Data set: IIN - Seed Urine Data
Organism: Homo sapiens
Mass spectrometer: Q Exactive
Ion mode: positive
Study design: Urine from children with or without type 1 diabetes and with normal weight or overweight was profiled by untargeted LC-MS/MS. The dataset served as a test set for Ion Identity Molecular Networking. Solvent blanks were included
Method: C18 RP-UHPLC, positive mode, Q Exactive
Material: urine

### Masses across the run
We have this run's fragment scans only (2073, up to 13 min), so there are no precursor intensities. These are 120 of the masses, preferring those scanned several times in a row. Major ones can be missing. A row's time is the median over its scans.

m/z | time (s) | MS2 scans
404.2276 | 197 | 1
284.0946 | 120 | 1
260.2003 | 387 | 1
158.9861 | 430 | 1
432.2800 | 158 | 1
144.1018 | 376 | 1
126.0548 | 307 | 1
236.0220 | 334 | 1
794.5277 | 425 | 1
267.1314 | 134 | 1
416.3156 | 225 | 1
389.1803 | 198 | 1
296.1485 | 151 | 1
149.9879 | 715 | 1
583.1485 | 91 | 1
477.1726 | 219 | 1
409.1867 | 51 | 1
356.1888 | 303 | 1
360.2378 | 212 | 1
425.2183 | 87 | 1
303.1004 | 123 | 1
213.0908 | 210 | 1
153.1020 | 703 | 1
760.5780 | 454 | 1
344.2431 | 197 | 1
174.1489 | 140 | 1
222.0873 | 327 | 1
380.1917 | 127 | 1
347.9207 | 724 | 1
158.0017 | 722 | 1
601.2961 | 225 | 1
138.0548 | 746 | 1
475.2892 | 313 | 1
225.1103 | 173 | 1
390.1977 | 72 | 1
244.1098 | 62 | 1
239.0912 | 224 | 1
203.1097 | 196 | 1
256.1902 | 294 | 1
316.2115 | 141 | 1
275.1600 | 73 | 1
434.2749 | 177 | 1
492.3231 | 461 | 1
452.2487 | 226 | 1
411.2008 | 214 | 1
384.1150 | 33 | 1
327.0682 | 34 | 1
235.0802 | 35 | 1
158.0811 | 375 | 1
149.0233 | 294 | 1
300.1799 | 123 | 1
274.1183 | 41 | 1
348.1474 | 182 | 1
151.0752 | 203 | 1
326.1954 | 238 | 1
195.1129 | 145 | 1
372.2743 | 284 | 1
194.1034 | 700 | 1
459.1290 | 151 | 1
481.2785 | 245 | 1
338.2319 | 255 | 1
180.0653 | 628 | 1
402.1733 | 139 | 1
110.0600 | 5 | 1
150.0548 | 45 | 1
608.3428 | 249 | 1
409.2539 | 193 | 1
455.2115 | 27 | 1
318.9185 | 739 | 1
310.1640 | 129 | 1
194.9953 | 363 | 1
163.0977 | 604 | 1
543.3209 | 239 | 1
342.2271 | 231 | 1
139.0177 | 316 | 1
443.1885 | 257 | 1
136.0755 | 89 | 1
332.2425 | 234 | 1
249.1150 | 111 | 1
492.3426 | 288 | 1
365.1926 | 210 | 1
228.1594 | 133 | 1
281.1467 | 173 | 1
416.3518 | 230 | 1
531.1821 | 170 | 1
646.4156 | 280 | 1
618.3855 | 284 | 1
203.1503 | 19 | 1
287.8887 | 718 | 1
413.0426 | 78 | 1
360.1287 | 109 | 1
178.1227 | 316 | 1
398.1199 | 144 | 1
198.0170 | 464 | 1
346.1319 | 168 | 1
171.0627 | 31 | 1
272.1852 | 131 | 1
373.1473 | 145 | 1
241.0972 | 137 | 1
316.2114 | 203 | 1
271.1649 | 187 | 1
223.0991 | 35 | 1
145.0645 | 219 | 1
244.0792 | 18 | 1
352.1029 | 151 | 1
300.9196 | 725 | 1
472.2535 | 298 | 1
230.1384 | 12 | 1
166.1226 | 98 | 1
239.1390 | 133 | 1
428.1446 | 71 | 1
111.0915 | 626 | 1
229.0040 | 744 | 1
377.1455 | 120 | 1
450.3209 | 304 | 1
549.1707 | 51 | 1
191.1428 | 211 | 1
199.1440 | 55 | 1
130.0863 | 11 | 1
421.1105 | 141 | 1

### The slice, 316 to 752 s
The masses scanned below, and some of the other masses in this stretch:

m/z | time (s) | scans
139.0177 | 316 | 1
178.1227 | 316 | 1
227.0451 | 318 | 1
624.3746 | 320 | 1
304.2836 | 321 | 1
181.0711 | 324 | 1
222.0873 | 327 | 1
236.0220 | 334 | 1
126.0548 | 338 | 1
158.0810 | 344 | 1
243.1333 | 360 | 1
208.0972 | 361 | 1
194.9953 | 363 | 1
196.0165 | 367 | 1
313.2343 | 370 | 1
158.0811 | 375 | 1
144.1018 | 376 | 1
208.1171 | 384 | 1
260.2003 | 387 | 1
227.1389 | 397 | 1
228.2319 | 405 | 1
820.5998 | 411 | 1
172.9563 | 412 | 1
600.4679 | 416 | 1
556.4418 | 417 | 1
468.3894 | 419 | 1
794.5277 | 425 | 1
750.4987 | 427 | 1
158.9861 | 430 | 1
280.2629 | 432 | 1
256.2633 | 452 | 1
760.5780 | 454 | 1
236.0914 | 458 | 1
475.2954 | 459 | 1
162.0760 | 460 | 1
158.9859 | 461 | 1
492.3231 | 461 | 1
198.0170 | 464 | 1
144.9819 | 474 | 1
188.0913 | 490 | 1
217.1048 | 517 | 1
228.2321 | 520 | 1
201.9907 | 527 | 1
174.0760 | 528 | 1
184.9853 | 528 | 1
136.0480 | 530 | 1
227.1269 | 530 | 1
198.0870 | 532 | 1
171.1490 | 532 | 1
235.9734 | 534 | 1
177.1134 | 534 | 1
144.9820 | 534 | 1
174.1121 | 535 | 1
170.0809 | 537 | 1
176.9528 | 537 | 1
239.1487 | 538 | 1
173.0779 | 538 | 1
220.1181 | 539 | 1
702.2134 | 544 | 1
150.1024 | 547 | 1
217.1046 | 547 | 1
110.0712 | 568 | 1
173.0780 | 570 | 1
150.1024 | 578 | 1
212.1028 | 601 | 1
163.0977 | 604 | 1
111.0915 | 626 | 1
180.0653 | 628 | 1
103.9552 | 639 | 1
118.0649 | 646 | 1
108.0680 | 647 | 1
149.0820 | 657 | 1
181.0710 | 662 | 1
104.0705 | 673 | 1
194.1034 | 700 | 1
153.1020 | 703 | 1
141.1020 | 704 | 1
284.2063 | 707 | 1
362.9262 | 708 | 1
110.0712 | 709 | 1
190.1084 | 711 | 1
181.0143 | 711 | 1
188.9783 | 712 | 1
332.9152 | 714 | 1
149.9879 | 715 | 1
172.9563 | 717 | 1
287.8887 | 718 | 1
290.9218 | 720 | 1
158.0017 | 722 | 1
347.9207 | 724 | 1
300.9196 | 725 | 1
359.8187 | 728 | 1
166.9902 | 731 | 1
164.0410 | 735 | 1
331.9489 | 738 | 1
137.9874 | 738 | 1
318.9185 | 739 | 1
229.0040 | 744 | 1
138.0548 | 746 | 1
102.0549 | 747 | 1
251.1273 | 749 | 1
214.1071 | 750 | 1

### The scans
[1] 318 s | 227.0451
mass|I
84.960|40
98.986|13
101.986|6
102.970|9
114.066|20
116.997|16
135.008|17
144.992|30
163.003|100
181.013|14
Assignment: Not annotated.

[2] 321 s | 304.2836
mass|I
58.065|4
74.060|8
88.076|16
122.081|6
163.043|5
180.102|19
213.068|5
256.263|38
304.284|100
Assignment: Composition C17H38NO3+; not identified further. Confidence 0.93. Likely class: Organonitrogen compounds. This scan alone may not settle the call.
Chance of each structure for C17H37NO3 [M+H]+:
N,N-bis(2-hydroxyethyl)tridecan-1-amine oxide, CCCCCCCCCCCCC[N+]([O-])(CCO)CCO, p=0.44
other, p=0.56
Peaks:
304.284 precursor
256.263 C16H34NO+ (CH4O2 lost)
122.081 C4H12NO3+
88.076 C4H10NO+
74.060 C3H8NO+
58.065 C3H8N+

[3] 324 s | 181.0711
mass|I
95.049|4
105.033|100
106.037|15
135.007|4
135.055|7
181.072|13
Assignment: Likely formula C7H8N4O2 ([M+H]+, ion C7H9N4O2+).

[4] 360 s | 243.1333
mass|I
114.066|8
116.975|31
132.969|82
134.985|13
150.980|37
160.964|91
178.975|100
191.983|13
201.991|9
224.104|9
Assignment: Tentative composition C11H19N2O4+. The call may need more than this one scan. Some main peaks are unassigned, so the spectrum may be mixed.

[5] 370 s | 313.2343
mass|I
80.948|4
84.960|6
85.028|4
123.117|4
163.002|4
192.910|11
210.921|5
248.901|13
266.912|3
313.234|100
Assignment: By mass alone: 85.028 C4H5O2+.

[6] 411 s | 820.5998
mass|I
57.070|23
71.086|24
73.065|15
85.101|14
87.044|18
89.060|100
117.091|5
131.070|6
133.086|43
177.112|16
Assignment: Likely formula C40H82O15 ([M+NH4]+, ion C40H86NO15+). Confidence 0.87.
Peaks:
177.112 C8H17O4+
133.086 C6H13O3+
131.070 C6H11O3+
117.091 C6H13O2+
89.060 C4H9O2+
87.044 C4H7O2+
85.101 C6H13+
73.065 C4H9O+
71.086 C5H11+
57.070 C4H9+

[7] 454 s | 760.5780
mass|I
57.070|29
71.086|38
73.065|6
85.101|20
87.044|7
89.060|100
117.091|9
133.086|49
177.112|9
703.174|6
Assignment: Tentatively CCCCCCCCCCCCCCOCCOCCOCCOCCOCCOCCOCCOCCOCCOCCOCCOCCO or a related isomer (C38H78O13, [M+NH4]+). Confidence 0.52. Likely class: Organooxygen compounds.
Peaks:
177.112 C8H17O4+
133.086 C6H13O3+
117.091 C6H13O2+
89.060 C4H9O2+
87.044 C4H7O2+
85.101 C6H13+
73.065 C4H9O+
71.086 C5H11+
57.070 C4H9+

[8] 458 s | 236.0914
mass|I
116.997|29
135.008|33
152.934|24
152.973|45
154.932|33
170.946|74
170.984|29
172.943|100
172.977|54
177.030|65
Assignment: No annotation.

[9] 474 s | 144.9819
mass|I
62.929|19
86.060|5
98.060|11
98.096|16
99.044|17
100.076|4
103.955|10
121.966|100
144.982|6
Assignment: Reads as inorganic or metal-containing ion. Confidence 0.80.

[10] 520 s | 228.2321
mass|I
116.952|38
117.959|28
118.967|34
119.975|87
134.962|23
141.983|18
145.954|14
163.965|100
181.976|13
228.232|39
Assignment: Reads as inorganic or metal-containing ion. Confidence 0.80.

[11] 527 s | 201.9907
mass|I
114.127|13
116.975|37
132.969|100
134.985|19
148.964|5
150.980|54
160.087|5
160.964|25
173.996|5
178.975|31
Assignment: Reads as inorganic or metal-containing ion. Confidence 0.80.

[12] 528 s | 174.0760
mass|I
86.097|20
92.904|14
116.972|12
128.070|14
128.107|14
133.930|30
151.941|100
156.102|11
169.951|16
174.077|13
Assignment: Tentative composition C7H12NO4+. The call may need more than this one scan. Some main peaks are unassigned, so the spectrum may be mixed.

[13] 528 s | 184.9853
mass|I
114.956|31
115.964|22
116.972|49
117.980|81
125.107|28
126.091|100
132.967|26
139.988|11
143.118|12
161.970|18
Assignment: Reads as inorganic or metal-containing ion. Confidence 0.80.

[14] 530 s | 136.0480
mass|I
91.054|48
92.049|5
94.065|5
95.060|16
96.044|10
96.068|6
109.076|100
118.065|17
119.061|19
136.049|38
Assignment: Unknown.

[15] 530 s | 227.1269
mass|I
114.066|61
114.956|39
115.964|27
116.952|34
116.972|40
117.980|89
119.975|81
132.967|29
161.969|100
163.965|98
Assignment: Tentative composition C12H19O4+. The call may need more than this one scan. Some main peaks are unassigned, so the spectrum may be mixed.

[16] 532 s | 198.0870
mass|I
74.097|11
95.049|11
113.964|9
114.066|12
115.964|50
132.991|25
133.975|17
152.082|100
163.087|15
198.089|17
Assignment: Tentative composition C8H12N3O3+. The call may need more than this one scan. Confidence 0.81.
Chance of each structure for C8H11N3O3 [M+H]+:
N-Acetylhistidine, CC(=O)NC(Cc1cnc[nH]1)C(=O)O, p=0.52
2-[(1,5-dimethylpyrazole-3-carbonyl)amino]acetic acid, Cc1cc(C(=O)NCC(=O)O)nn1C, p=0.04
other, p=0.44
Peaks:
198.089 precursor
152.082 C7H10N3O+ (CH2O2 lost)
114.066 C4H8N3O+ (C4H4O2 lost)
95.049 C6H7O+

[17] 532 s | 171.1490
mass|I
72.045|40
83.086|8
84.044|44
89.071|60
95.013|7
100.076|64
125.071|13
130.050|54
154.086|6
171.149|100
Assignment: Tentatively 3-Cyclohexyl-1,1-dimethylurea, CN(C)C(=O)NC1CCCCC1 or a related isomer (C9H18N2O, [M+H]+). Confidence 0.55.
Chance of each structure for C9H18N2O [M+H]+:
3-Cyclohexyl-1,1-dimethylurea, CN(C)C(=O)NC1CCCCC1, p=0.43
other, p=0.57
Peaks:
171.149 precursor
100.076 C5H10NO+ (C4H9N lost)
89.071 C3H9N2O+ (C6H10 lost)
84.044 C4H6NO+ (C5H13N lost)
83.086 C6H11+ (C3H8N2O lost)
72.045 C3H6NO+ (C6H13N lost)

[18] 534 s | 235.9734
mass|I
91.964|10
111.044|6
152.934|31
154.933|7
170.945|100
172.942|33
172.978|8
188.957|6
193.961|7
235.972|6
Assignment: Reads as inorganic or metal-containing ion. Confidence 0.80.

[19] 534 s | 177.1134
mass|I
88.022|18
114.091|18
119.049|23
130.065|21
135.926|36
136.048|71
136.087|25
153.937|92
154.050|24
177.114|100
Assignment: Tentative composition C9H13N4+. This ion alone may not settle the call.

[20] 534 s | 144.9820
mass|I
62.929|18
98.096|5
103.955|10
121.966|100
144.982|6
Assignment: Reads as inorganic or metal-containing ion. Confidence 0.80.

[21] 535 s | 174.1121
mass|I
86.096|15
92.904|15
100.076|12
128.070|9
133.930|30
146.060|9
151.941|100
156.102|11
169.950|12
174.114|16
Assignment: Likely formula C8H15NO3 ([M+H]+, ion C8H16NO3+). Some main peaks are unassigned, so the spectrum may be mixed.

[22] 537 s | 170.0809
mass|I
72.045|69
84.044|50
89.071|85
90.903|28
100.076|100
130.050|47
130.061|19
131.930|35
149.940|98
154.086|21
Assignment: Composition C8H12NO3+; not identified further. This scan alone may not settle the call. Confidence 0.98.
Peaks:
130.050 C5H8NO3+ (C3H4 lost)
100.076 C5H10NO+ (C3H2O2 lost)
84.044 C4H6NO+ (C4H6O2 lost)
72.045 C3H6NO+ (C5H6O2 lost)

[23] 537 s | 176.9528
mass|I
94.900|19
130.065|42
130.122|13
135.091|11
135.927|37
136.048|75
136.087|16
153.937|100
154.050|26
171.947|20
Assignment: Unassigned.

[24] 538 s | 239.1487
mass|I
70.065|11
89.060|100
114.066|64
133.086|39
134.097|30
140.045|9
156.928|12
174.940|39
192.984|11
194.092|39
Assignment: By mass alone: 140.045 C5H6N3O2+, 134.097 C9H12N+, 133.086 C6H13O3+, 114.066 C4H8N3O+, 89.060 C4H9O2+, 70.065 C4H8N+. Possible markers: 133.086 (polyethylene glycol unit), 89.060 (polyethylene glycol unit).

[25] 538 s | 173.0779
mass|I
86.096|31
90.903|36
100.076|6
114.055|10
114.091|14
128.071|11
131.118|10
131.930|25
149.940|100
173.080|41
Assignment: Reads as inorganic or metal-containing ion. This scan alone may not settle the call. Confidence 0.78.

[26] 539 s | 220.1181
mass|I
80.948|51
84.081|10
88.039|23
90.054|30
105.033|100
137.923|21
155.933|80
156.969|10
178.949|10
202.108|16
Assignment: [M+H]+ of C9H17NO5; best candidate, uncertain: pantothenic acid, CC(C)(CO)C(O)C(=O)NCCC(=O)O. Confidence 0.63.
Chance of each structure for C9H17NO5 [M+H]+:
pantothenic acid, CC(C)(CO)C(O)C(=O)NCCC(=O)O, p=0.63
other, p=0.37
Peaks:
202.108 C9H16NO4+ (H2O lost)
105.033 C7H5O+
90.054 C3H8NO2+
88.039 C3H6NO2+
84.081 C5H10N+

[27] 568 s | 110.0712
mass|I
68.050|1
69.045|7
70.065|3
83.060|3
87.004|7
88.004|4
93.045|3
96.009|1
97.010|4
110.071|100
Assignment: Composition C5H8N3+; not identified further. This scan alone may not settle the call. Confidence 0.98.
Peaks:
110.071 precursor
93.045 C5H5N2+ (NH3 lost)
83.060 C4H7N2+ (HCN lost)
70.065 C4H8N+ (CN2 lost)
69.045 C3H5N2+ (C2H3N lost)
68.050 C4H6N+ (CH2N2 lost)

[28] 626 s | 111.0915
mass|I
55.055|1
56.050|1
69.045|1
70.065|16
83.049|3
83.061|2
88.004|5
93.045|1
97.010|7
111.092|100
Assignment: Composition C6H11N2+; not identified further. This scan alone may not settle the call. Confidence 0.98.
Peaks:
111.092 precursor
83.061 C4H7N2+ (C2H4 lost)
70.065 C4H8N+ (C2H3N lost)
69.045 C3H5N2+ (C3H6 lost)
56.050 C3H6N+ (C3H5N lost)
55.055 C4H7+ (C2H4N2 lost)

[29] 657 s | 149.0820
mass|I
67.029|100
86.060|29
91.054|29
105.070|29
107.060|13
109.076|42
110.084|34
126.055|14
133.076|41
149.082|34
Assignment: Composition C7H9N4+; not identified further.

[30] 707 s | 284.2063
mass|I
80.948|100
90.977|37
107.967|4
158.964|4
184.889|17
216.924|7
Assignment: Tentative composition C12H30NO6+. This scan alone may not settle the call. Some main peaks are unassigned, so the spectrum may be mixed.

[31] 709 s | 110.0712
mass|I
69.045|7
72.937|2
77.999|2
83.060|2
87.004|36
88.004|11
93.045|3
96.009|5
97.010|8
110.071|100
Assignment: Composition C5H8N3+; not identified further. This scan alone may not settle the call.

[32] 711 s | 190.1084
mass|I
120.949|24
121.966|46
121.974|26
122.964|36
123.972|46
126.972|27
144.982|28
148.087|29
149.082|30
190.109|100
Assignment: Tentative composition C9H12N5+. The call may need more than this one scan.

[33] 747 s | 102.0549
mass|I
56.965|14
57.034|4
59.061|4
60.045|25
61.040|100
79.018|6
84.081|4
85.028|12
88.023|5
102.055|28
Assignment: Likely formula C4H7NO2 ([M+H]+, ion C4H8NO2+). Some main peaks are unassigned, so the spectrum may be mixed.

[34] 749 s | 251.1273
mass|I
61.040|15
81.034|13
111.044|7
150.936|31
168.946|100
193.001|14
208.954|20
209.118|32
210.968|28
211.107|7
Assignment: Tentative composition C14H19O4+. The call may need more than this one scan. Some main peaks are unassigned, so the spectrum may be mixed.

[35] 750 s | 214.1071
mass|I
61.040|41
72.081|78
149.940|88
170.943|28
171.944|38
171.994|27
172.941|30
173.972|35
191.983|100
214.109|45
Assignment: Tentative composition C10H16NO4+. Some main peaks are unassigned, so the spectrum may be mixed.

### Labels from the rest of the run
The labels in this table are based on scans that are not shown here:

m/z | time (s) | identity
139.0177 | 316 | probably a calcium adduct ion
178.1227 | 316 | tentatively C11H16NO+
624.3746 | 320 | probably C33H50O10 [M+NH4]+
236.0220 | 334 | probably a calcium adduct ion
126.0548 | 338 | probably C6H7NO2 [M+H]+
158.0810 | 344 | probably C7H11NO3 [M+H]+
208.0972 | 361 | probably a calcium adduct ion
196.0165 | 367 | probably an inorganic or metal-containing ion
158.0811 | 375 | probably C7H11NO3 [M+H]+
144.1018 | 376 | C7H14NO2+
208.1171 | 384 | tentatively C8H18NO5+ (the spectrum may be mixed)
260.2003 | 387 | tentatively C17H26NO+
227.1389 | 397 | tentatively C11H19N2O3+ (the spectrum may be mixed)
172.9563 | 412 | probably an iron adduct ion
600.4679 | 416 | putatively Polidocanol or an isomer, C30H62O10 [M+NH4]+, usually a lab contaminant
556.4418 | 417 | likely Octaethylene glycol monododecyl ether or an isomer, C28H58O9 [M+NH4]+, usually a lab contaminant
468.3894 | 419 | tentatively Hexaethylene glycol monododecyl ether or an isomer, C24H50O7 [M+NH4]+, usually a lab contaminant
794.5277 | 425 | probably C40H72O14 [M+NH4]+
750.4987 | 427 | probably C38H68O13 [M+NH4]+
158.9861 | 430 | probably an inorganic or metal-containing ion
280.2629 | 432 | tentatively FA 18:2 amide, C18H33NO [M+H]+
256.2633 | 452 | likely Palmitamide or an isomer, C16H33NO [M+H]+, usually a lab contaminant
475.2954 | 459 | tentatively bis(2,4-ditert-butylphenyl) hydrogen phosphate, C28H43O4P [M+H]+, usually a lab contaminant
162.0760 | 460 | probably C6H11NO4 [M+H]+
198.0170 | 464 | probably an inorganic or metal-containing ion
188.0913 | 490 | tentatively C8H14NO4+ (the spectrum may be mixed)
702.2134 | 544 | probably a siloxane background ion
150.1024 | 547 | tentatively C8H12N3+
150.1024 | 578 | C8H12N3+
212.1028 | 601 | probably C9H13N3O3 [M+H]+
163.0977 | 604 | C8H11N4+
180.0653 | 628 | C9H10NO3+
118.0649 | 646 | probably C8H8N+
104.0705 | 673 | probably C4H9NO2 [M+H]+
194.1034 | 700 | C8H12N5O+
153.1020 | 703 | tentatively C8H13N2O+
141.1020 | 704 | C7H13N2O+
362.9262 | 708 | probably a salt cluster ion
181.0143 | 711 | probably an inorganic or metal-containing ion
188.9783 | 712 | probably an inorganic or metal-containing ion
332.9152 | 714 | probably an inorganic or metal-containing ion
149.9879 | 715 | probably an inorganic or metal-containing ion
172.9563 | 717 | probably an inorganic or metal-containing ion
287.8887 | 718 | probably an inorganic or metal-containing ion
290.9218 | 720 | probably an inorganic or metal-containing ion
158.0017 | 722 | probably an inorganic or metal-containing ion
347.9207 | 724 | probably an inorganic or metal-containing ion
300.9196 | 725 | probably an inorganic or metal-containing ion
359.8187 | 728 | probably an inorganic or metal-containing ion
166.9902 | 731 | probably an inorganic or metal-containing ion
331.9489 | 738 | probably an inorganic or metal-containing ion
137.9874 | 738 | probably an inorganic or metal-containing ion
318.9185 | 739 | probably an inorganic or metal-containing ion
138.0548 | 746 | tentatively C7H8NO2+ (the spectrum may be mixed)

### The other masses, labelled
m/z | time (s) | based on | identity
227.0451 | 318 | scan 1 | no label
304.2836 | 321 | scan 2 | probably C17H38NO3+
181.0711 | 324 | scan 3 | probably C7H8N4O2 [M+H]+
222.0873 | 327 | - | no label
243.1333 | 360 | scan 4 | tentatively C11H19N2O4+ (the spectrum may be mixed)
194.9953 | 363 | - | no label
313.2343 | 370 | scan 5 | no label
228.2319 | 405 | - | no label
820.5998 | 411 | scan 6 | probably C40H82O15 [M+NH4]+, in a PEG-type series, so probably a contaminant
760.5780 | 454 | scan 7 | tentatively CCCCCCCCCCCCCCOCCOCCOCCOCCOCCOCCOCCOCCOCCOCCOCCOCCO or an isomer, C38H78O13 [M+NH4]+, usually a lab contaminant
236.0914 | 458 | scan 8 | no label
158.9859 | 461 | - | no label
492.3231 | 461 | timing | probably [M+NH4]+ of the molecule that gives 475.2954 (C28H43O4P), usually a lab contaminant
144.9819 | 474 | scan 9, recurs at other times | probably an inorganic or metal-containing ion (perhaps background, or a peak's tail)
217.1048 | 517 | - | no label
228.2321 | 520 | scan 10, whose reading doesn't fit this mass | no label
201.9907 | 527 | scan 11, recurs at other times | probably an inorganic or metal-containing ion (perhaps background, or a peak's tail)
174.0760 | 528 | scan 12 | tentatively C7H12NO4+ (the spectrum may be mixed)
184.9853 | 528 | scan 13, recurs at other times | probably an inorganic or metal-containing ion (perhaps background, or a peak's tail)
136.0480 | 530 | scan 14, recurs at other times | no label (perhaps background, or a peak's tail)
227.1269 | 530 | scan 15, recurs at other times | tentatively C12H19O4+ (the spectrum may be mixed) (perhaps background, or a peak's tail)
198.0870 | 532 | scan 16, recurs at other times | tentatively C8H12N3O3+ (perhaps background, or a peak's tail)
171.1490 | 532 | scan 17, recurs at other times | tentatively 3-Cyclohexyl-1,1-dimethylurea or an isomer, C9H18N2O [M+H]+ (perhaps background, or a peak's tail)
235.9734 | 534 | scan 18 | probably an inorganic or metal-containing ion
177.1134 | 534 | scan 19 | tentatively C9H13N4+
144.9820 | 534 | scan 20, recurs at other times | probably an inorganic or metal-containing ion (perhaps background, or a peak's tail)
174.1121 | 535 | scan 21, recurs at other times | probably C8H15NO3 [M+H]+ (the spectrum may be mixed) (perhaps background, or a peak's tail)
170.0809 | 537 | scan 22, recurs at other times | probably C8H12NO3+ (perhaps background, or a peak's tail)
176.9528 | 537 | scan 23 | no label
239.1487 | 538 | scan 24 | no label
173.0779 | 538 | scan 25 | probably an inorganic or metal-containing ion
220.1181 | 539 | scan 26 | tentatively pantothenic acid, C9H17NO5 [M+H]+
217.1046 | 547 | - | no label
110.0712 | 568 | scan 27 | probably C5H8N3+
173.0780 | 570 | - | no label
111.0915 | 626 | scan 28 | probably C6H11N2+
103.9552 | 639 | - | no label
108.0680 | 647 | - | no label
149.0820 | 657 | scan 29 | probably C7H9N4+
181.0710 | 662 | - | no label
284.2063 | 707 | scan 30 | tentatively C12H30NO6+ (the spectrum may be mixed)
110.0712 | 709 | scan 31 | probably C5H8N3+
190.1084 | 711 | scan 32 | tentatively C9H12N5+
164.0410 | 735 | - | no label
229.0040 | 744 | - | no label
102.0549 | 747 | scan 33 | probably C4H7NO2 [M+H]+ (the spectrum may be mixed)
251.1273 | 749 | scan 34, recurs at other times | tentatively C14H19O4+ (the spectrum may be mixed) (perhaps background, or a peak's tail)
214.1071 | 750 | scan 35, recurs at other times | tentatively C10H16NO4+ (the spectrum may be mixed) (perhaps background, or a peak's tail)

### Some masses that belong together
- At 459 s, 2 masses probably come from one molecule, tentatively bis(2,4-ditert-butylphenyl) hydrogen phosphate (C28H43O4P), usually a lab contaminant: 475.2954 [M+H]+ and 492.3231 [M+NH4]+.